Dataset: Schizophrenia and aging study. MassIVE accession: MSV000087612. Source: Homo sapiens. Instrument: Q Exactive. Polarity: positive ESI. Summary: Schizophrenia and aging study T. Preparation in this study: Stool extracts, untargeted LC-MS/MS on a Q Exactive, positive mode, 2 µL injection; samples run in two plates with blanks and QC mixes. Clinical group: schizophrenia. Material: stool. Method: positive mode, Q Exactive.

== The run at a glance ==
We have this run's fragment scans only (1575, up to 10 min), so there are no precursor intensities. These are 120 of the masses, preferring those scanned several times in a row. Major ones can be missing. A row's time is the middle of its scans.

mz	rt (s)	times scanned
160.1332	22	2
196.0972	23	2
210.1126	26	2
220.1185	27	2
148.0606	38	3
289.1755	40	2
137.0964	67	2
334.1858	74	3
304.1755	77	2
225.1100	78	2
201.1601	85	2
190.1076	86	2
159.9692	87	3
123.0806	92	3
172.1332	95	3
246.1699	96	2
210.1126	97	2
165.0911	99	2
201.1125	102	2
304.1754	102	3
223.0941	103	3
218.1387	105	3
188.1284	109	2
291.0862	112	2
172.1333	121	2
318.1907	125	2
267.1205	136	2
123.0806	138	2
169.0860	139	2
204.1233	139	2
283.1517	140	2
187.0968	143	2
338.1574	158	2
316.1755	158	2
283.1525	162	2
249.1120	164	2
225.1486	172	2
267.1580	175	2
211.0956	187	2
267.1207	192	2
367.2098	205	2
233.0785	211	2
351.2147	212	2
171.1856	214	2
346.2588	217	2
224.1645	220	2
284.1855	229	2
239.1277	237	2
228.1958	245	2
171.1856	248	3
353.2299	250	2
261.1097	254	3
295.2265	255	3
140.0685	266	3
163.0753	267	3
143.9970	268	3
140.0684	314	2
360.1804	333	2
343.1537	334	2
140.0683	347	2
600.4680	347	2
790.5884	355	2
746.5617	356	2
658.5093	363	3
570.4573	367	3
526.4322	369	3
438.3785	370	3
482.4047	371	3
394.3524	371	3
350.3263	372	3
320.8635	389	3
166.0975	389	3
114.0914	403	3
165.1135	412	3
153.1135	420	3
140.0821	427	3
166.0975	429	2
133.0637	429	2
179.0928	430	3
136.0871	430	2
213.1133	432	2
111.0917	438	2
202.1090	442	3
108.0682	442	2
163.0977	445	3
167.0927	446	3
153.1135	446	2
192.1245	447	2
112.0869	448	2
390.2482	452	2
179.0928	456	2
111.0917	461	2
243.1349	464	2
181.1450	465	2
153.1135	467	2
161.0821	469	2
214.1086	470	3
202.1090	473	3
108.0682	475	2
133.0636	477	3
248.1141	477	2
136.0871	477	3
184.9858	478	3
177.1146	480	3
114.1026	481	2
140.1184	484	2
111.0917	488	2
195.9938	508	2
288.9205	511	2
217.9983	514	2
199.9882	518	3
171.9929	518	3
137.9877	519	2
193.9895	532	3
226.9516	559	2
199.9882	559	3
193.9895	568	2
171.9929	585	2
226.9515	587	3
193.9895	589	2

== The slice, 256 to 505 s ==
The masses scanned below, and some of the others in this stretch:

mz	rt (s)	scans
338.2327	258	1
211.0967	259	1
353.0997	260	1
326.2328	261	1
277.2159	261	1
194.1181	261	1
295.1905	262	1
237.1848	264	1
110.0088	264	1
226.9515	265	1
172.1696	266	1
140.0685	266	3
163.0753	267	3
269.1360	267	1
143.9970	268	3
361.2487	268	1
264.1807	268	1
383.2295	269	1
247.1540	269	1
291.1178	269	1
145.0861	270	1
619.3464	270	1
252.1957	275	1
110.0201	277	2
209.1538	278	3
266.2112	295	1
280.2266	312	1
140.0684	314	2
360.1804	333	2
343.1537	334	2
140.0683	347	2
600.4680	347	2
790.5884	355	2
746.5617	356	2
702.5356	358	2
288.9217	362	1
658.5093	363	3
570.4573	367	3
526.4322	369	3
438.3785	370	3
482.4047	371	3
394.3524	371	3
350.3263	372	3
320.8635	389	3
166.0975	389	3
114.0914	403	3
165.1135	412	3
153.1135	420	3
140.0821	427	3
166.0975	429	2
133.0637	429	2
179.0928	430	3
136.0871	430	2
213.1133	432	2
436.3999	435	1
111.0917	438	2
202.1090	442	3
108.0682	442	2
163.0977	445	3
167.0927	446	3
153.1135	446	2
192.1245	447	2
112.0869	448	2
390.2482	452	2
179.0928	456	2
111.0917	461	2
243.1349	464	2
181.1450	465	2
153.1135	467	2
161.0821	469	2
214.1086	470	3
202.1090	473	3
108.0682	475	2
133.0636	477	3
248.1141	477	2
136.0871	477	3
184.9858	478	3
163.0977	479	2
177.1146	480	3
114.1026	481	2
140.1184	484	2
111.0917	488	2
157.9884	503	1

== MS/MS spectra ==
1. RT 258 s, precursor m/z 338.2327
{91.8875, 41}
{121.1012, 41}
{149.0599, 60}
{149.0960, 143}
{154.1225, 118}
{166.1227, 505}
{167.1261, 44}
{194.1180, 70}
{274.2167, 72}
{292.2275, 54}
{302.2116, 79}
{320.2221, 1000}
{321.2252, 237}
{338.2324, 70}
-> Likely formula C19H31NO4 ([M+H]+, ion C19H32NO4+).
Peak assignments: 121.1012 = C9H13+; 149.0599 = C9H9O2+; 149.0960 = C10H13O+; 154.1225 = C9H16NO+; 166.1227 = C10H16NO+; 194.1180 = C11H16NO2+; 274.2167 = C18H28NO+ loss of CH2O2 + H2O; 292.2275 = C18H30NO2+ loss of CH2O2; 302.2116 = C19H28NO2+ loss of 2 H2O; 320.2221 = C19H30NO3+ loss of H2O; 338.2324 = C19H32NO4+ (precursor)

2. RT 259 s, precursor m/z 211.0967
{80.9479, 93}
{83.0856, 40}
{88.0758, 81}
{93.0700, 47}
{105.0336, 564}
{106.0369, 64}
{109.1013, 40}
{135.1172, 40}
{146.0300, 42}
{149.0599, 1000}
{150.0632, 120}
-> Likely 2-(2-Hydroxyethoxy)ethyl benzoate, O=C(OCCOCCO)c1ccccc1 (C11H14O4, [M+H]+). Likely class: Benzene and substituted derivatives.
Peak assignments: 83.0856 = C6H11+; 93.0700 = C7H9+; 105.0336 = C7H5O+ benzoyl; 109.1013 = C8H13+; 149.0599 = C9H9O2+ (piece *CCOC(=O)c1ccccc1)
Ranked candidates for C11H14O4 [M+H]+: 2-(2-Hydroxyethoxy)ethyl benzoate, O=C(OCCOCCO)c1ccccc1 (0.72); something else (0.28)

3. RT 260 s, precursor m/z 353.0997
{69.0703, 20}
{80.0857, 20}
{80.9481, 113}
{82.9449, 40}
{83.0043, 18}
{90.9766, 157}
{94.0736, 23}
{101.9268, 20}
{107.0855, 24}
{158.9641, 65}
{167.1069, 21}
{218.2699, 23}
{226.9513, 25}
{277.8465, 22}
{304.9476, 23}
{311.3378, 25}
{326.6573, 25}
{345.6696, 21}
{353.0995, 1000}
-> The ion is C18H18NaO6+. This ion alone may not settle the call.

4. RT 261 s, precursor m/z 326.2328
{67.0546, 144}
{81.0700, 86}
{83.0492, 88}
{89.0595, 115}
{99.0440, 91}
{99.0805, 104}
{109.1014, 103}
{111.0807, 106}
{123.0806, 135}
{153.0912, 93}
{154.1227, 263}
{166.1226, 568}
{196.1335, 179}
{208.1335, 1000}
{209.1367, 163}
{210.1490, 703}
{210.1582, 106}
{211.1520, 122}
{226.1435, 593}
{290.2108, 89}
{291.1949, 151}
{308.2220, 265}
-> Likely formula C18H31NO4 ([M+H]+, ion C18H32NO4+).
Peak assignments: 67.0546 = C5H7+; 81.0700 = C6H9+; 83.0492 = C5H7O+; 99.0440 = C5H7O2+; 99.0805 = C6H11O+; 109.1014 = C8H13+; 111.0807 = C7H11O+; 123.0806 = C8H11O+; 153.0912 = C9H13O2+; 154.1227 = C9H16NO+; 166.1226 = C10H16NO+; 196.1335 = C11H18NO2+; 208.1335 = C12H18NO2+; 210.1490 = C12H20NO2+; 226.1435 = C12H20NO3+; 290.2108 = C18H28NO2+ loss of 2 H2O; 291.1949 = C18H27O3+ loss of H2O + NH3; 308.2220 = C18H30NO3+ loss of H2O

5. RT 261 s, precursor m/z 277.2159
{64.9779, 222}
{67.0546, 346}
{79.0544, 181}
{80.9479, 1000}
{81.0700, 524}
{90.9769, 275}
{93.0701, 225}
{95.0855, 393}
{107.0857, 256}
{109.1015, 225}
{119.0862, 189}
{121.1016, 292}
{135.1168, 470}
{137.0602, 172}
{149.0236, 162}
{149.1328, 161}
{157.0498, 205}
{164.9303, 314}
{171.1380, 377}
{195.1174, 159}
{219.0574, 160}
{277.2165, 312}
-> The ion is C18H29O2+.
Peak assignments: 67.0546 = C5H7+; 79.0544 = C6H7+; 81.0700 = C6H9+; 93.0701 = C7H9+; 95.0855 = C7H11+; 107.0857 = C8H11+; 109.1015 = C8H13+; 119.0862 = C9H11+; 121.1016 = C9H13+; 135.1168 = C10H15+; 137.0602 = C8H9O2+; 149.1328 = C11H17+; 171.1380 = C10H19O2+; 277.2165 = C18H29O2+ (precursor)

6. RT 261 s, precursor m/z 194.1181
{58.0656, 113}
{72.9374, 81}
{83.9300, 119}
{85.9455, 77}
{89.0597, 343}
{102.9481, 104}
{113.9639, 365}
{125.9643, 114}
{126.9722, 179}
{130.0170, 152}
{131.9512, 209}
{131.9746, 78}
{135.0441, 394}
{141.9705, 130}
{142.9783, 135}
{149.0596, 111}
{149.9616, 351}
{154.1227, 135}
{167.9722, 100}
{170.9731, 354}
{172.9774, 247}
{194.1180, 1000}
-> Ion formula probably C11H16NO2+. A better scan would help confirm this. Much of the strong signal is not assigned to this ion.

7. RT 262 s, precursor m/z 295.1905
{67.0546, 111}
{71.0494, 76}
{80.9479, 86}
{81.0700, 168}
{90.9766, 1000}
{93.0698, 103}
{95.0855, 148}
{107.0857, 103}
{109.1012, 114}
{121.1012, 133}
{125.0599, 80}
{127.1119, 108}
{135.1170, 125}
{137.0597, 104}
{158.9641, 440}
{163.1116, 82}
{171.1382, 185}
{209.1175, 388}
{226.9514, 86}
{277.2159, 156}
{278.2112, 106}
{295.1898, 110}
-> Ion formula probably C17H27O4+.
Peak assignments: 67.0546 = C5H7+; 71.0494 = C4H7O+; 81.0700 = C6H9+; 93.0698 = C7H9+; 95.0855 = C7H11+; 107.0857 = C8H11+; 109.1012 = C8H13+; 121.1012 = C9H13+; 125.0599 = C7H9O2+; 127.1119 = C8H15O+; 135.1170 = C10H15+; 137.0597 = C8H9O2+; 163.1116 = C11H15O+; 171.1382 = C10H19O2+; 209.1175 = C12H17O3+ loss of C5H10O; 295.1898 = C17H27O4+ (precursor)

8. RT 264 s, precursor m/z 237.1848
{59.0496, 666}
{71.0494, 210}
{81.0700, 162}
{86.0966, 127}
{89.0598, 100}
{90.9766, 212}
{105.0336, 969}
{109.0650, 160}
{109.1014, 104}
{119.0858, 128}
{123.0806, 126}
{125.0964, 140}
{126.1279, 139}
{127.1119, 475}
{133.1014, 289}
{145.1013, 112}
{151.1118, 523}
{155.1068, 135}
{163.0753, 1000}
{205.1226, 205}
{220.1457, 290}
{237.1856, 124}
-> Low-mass fragments fit 155.1068 C9H15O2+, 151.1118 C10H15O+, 133.1014 C10H13+, 127.1119 C8H15O+, 125.0964 C8H13O+, 123.0806 C8H11O+, 119.0858 C9H11+, 109.1014 C8H13+, 109.0650 C7H9O+, 89.0598 C4H9O2+, 86.0966 C5H12N+, 81.0700 C6H9+, 71.0494 C4H7O+, 59.0496 C3H7O+.

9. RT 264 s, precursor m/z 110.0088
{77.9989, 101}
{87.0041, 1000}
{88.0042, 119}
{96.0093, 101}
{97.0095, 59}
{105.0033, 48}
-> Reads as magnesium adduct ion (MgC3H4NO2+).

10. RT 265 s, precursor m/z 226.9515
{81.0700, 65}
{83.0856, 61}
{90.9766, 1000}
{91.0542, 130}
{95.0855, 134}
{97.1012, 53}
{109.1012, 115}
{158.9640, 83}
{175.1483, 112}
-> Likely salt cluster ion.

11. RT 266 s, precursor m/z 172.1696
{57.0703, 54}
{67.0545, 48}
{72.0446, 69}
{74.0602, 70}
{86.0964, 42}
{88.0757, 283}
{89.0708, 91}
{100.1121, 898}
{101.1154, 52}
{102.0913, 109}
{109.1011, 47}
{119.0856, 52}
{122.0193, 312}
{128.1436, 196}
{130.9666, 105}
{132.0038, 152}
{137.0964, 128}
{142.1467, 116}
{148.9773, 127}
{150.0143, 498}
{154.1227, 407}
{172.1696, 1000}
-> Likely formula C10H21NO ([M+H]+, ion C10H22NO+).

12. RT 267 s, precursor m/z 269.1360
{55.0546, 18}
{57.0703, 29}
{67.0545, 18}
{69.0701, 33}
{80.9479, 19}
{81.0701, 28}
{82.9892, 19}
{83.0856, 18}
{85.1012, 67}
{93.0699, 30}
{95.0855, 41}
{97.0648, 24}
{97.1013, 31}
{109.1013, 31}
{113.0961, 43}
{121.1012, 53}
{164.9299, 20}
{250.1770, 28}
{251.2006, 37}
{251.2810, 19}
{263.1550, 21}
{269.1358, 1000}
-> [M+Na]+ of C12H22O5; best candidate, uncertain: dibutyl (s)-malate, CCCCOC(=O)CC(O)C(=O)OCCCC. This ion alone may not settle the call.
Peak assignments: 55.0546 = C4H7+; 57.0703 = C4H9+; 67.0545 = C5H7+; 69.0701 = C5H9+; 81.0701 = C6H9+; 83.0856 = C6H11+; 85.1012 = C6H13+; 93.0699 = C7H9+; 95.0855 = C7H11+; 97.0648 = C6H9O+; 97.1013 = C7H13+; 109.1013 = C8H13+; 113.0961 = C7H13O+; 121.1012 = C9H13+; 269.1358 = C12H22NaO5+ (precursor)

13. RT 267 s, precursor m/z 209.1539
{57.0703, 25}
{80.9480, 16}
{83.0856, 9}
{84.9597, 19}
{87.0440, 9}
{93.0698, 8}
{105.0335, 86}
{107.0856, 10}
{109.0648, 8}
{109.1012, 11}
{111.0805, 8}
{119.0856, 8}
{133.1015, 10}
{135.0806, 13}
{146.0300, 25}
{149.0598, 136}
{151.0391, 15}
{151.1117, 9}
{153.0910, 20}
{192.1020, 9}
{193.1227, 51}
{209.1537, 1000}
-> Ion formula probably C13H21O2+.

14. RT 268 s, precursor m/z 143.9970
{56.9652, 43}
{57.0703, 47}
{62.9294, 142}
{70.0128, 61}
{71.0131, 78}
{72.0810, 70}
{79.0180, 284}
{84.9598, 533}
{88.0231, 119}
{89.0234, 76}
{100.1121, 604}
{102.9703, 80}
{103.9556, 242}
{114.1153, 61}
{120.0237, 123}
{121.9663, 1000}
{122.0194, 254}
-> Low-mass fragments fit 79.0180 C5H3O+, 71.0131 C3H3O2+.

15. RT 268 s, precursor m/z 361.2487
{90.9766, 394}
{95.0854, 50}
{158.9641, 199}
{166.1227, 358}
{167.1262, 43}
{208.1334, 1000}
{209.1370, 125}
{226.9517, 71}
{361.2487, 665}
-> Ion formula probably C21H33N2O3+. A better scan would help confirm this.
Peak assignments: 95.0854 = C7H11+; 166.1227 = C10H16NO+; 208.1334 = C12H18NO2+; 361.2487 = C21H33N2O3+ (precursor)

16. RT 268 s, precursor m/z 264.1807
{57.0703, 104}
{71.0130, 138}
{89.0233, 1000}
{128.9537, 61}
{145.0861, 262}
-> Elutes with scan 12, and the two masses fit one molecule, C12H22O5, as [M+Na]+ there and [M+NH4]+ here. Likely dibutyl (s)-malate, CCCCOC(=O)CC(O)C(=O)OCCCC (C12H22O5, [M+NH4]+).
Peak assignments: 57.0703 = C4H9+ (piece *CCCC); 71.0130 = C3H3O2+; 89.0233 = C3H5O3+; 145.0861 = C7H13O3+
Ranked candidates for C12H22O5 [M+NH4]+: dibutyl (s)-malate, CCCCOC(=O)CC(O)C(=O)OCCCC (0.73); something else (0.27)

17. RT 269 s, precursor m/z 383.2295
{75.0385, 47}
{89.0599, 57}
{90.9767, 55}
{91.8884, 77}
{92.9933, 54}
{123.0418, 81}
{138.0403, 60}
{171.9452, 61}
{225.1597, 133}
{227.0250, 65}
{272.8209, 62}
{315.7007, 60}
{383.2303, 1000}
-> Ion formula probably C21H32N2NaO3+. This ion alone may not settle the call.

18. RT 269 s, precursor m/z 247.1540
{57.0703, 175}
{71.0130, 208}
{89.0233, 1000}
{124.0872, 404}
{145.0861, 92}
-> Elutes with scan 16, and together they fit one molecule, C12H22O5, as [M+NH4]+ there and [M+H]+ here. [M+H]+ of C12H22O5; best candidate, uncertain: dibutyl (s)-malate, CCCCOC(=O)CC(O)C(=O)OCCCC. Likely class: Hydroxy acids and derivatives.
Peak assignments: 57.0703 = C4H9+; 71.0130 = C3H3O2+; 89.0233 = C3H5O3+; 145.0861 = C7H13O3+
Ranked candidates for C12H22O5 [M+H]+: dibutyl (s)-malate, CCCCOC(=O)CC(O)C(=O)OCCCC (0.67); something else (0.33)

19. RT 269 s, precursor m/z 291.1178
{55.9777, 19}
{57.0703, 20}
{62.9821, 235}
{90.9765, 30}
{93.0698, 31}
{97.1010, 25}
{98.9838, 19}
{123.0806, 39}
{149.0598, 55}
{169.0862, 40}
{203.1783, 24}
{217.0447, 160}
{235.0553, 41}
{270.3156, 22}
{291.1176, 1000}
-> Appears at about the same time as scan 16, and the two masses fit one molecule, C12H22O5, as [M+NH4]+ there and [M+2Na-H]+ here. From this scan alone: Precursor loses C4H8 to 235.0553. Low-mass fragments fit 123.0806 C8H11O+, 97.1010 C7H13+, 93.0698 C7H9+, 57.0703 C4H9+.

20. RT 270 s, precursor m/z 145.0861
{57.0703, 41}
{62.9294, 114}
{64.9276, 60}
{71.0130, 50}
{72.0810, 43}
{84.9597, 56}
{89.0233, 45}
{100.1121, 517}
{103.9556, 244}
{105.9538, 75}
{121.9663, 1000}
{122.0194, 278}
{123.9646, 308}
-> Ion formula probably C7H13O3+. The call may need more than this one scan. Much of the strong signal is not assigned to this ion.

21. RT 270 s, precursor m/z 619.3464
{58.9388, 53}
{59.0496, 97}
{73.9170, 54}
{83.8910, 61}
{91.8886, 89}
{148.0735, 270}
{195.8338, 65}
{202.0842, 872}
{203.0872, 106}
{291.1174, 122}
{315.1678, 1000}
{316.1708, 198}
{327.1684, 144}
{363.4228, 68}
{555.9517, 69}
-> Likely Stercobilinogen, CCC1C(=O)NC(Cc2[nH]c(Cc3[nH]c(CC4NC(=O)C(C)C4CC)c(C)c3CCC(=O)O)c(CCC(=O)O)c2C)C1C (C33H48N4O6, [M+Na]+).
Peak assignments: 59.0496 = C3H7O+; 148.0735 = C7H11NNaO+; 202.0842 = C10H13NNaO2+; 291.1174 = C23H15+; 315.1678 = C16H24N2NaO3+; 327.1684 = C17H24N2NaO3+
Ranked candidates for C33H48N4O6 [M+Na]+: Stercobilinogen, CCC1C(=O)NC(Cc2[nH]c(Cc3[nH]c(CC4NC(=O)C(C)C4CC)c(C)c3CCC(=O)O)c(CCC(=O)O)c2C)C1C (0.75); something else (0.25)

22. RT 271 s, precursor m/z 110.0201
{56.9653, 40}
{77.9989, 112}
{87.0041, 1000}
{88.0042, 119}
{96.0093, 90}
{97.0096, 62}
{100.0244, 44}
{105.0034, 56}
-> Likely inorganic or metal-containing ion. A better scan would help confirm this.

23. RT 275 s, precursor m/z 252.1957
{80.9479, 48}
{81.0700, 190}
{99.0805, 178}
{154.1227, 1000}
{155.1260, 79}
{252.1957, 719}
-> The ion is C15H26NO2+.
Peak assignments: 81.0700 = C6H9+; 99.0805 = C6H11O+; 154.1227 = C9H16NO+ loss of C6H10O; 252.1957 = C15H26NO2+ (precursor)

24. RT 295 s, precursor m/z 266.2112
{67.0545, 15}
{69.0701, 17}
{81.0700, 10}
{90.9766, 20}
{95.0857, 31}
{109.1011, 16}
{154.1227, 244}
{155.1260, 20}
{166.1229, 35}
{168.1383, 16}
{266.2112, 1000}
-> The ion is C16H28NO2+.
Peak assignments: 67.0545 = C5H7+; 69.0701 = C5H9+; 81.0700 = C6H9+; 95.0857 = C7H11+; 109.1011 = C8H13+; 154.1227 = C9H16NO+; 166.1229 = C10H16NO+; 168.1383 = C10H18NO+ loss of C6H10O; 266.2112 = C16H28NO2+ (precursor)

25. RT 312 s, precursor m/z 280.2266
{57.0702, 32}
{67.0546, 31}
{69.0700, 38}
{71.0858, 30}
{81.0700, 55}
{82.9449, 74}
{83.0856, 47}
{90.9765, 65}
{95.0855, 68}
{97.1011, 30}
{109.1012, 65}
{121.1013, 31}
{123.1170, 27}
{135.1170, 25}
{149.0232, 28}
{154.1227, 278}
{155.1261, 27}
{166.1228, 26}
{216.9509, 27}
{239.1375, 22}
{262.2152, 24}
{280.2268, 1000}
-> The ion is C17H30NO2+.
Peak assignments: 57.0702 = C4H9+; 67.0546 = C5H7+; 69.0700 = C5H9+; 71.0858 = C5H11+; 81.0700 = C6H9+; 83.0856 = C6H11+; 95.0855 = C7H11+; 97.1011 = C7H13+; 109.1012 = C8H13+; 121.1013 = C9H13+; 123.1170 = C9H15+; 135.1170 = C10H15+; 154.1227 = C9H16NO+; 166.1228 = C10H16NO+; 280.2268 = C17H30NO2+ (precursor)

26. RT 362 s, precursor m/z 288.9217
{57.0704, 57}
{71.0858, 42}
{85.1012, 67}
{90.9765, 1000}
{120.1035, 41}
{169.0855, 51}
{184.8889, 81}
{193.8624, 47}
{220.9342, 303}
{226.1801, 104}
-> Low-mass fragments fit 85.1012 C6H13+, 57.0704 C4H9+.

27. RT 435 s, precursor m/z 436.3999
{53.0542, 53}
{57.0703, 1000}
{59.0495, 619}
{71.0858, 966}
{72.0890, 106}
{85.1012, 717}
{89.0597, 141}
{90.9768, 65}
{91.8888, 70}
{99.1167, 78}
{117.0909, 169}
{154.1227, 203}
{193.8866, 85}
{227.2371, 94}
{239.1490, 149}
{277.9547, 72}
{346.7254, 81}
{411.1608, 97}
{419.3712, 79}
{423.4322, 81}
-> The ion is C24H54NO5+. Likely class: Organooxygen compounds.
Peak assignments: 57.0703 = C4H9+; 59.0495 = C3H7O+; 71.0858 = C5H11+; 85.1012 = C6H13+; 99.1167 = C7H15+; 117.0909 = C6H13O2+; 154.1227 = C9H16NO+; 227.2371 = C15H31O+

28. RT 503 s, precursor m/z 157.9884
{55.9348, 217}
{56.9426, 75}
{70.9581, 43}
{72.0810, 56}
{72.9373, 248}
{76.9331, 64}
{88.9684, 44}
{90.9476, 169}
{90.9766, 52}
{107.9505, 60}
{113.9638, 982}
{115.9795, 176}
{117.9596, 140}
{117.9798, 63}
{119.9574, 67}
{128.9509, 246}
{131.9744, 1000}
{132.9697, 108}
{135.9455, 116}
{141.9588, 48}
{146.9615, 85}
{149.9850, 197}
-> Likely inorganic or metal-containing ion.

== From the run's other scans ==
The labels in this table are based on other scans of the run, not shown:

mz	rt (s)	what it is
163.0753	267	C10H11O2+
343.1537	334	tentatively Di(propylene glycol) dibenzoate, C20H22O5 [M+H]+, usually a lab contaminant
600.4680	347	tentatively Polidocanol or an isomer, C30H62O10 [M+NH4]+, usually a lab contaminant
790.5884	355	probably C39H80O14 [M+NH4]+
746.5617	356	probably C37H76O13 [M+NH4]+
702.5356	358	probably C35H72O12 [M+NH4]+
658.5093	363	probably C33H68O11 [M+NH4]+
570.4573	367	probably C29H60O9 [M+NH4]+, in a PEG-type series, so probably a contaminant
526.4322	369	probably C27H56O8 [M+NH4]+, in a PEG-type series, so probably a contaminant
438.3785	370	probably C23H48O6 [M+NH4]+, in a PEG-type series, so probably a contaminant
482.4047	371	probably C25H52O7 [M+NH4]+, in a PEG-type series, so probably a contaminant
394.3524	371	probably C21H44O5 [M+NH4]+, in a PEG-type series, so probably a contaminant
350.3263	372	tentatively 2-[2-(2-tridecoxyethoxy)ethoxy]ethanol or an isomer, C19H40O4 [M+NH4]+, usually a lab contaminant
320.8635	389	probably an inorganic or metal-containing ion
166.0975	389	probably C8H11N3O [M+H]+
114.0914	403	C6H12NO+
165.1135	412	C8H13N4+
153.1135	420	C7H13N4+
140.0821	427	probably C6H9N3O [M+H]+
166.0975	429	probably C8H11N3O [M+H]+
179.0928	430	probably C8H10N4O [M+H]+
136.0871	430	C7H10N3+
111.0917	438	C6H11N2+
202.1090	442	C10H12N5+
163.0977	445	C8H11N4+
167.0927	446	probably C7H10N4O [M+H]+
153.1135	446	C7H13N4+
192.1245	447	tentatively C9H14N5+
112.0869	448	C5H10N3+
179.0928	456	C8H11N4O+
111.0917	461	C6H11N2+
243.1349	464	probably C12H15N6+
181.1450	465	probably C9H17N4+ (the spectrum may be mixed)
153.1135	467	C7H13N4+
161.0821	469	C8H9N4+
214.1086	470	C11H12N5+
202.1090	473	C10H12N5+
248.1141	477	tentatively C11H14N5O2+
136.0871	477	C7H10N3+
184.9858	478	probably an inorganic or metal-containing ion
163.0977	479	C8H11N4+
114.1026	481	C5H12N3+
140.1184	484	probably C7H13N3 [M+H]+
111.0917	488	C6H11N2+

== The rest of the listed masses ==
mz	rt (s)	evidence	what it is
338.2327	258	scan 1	probably C19H31NO4 [M+H]+
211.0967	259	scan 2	likely 2-(2-Hydroxyethoxy)ethyl benzoate, C11H14O4 [M+H]+, usually a lab contaminant
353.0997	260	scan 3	probably C18H18NaO6+
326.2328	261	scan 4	probably C18H31NO4 [M+H]+
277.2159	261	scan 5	C18H29O2+
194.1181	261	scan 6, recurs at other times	tentatively C11H16NO2+ (the spectrum may be mixed) (perhaps background, or a peak's tail)
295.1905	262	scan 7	tentatively C17H27O4+
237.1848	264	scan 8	unknown
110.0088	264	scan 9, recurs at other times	probably a magnesium adduct ion (perhaps background, or a peak's tail)
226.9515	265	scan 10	probably a salt cluster ion
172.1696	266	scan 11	probably C10H21NO [M+H]+
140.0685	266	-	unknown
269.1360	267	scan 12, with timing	probably [M+Na]+ of the molecule that gives 264.1807 (likely dibutyl (s)-malate), usually a lab contaminant
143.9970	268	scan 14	unknown
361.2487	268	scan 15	tentatively C21H33N2O3+
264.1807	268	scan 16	likely dibutyl (s)-malate, C12H22O5 [M+NH4]+, usually a lab contaminant
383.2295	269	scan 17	tentatively C21H32N2NaO3+
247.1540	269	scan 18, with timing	probably [M+H]+ of the molecule that gives 264.1807 (likely dibutyl (s)-malate), usually a lab contaminant
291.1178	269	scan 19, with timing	probably [M+2Na-H]+ of the molecule that gives 264.1807 (likely dibutyl (s)-malate), usually a lab contaminant
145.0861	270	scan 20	tentatively C7H13O3+ (the spectrum may be mixed)
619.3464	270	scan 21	likely Stercobilinogen, C33H48N4O6 [M+Na]+
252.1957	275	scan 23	C15H26NO2+
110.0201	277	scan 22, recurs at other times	probably an inorganic or metal-containing ion (perhaps background, or a peak's tail)
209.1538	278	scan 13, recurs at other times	tentatively C13H21O2+ (perhaps background, or a peak's tail)
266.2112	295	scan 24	C16H28NO2+
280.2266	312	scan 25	C17H30NO2+
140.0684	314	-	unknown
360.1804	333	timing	probably [M+NH4]+ of the molecule that gives 343.1537 (tentatively Di(propylene glycol) dibenzoate), usually a lab contaminant
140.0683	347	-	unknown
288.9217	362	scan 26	unknown
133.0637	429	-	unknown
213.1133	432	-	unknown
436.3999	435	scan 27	C24H54NO5+
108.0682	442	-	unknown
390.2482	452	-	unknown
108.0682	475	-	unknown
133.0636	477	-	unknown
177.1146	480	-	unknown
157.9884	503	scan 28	probably an inorganic or metal-containing ion

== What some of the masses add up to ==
- At 268 s, 4 masses probably come from one molecule, likely dibutyl (s)-malate (C12H22O5), usually a lab contaminant: 264.1807 [M+NH4]+, 247.1540 [M+H]+, 269.1360 [M+Na]+ and 291.1178 [M+2Na-H]+.
- At 334 s, 2 masses probably come from one molecule, tentatively Di(propylene glycol) dibenzoate (C20H22O5), usually a lab contaminant: 343.1537 [M+H]+ and 360.1804 [M+NH4]+.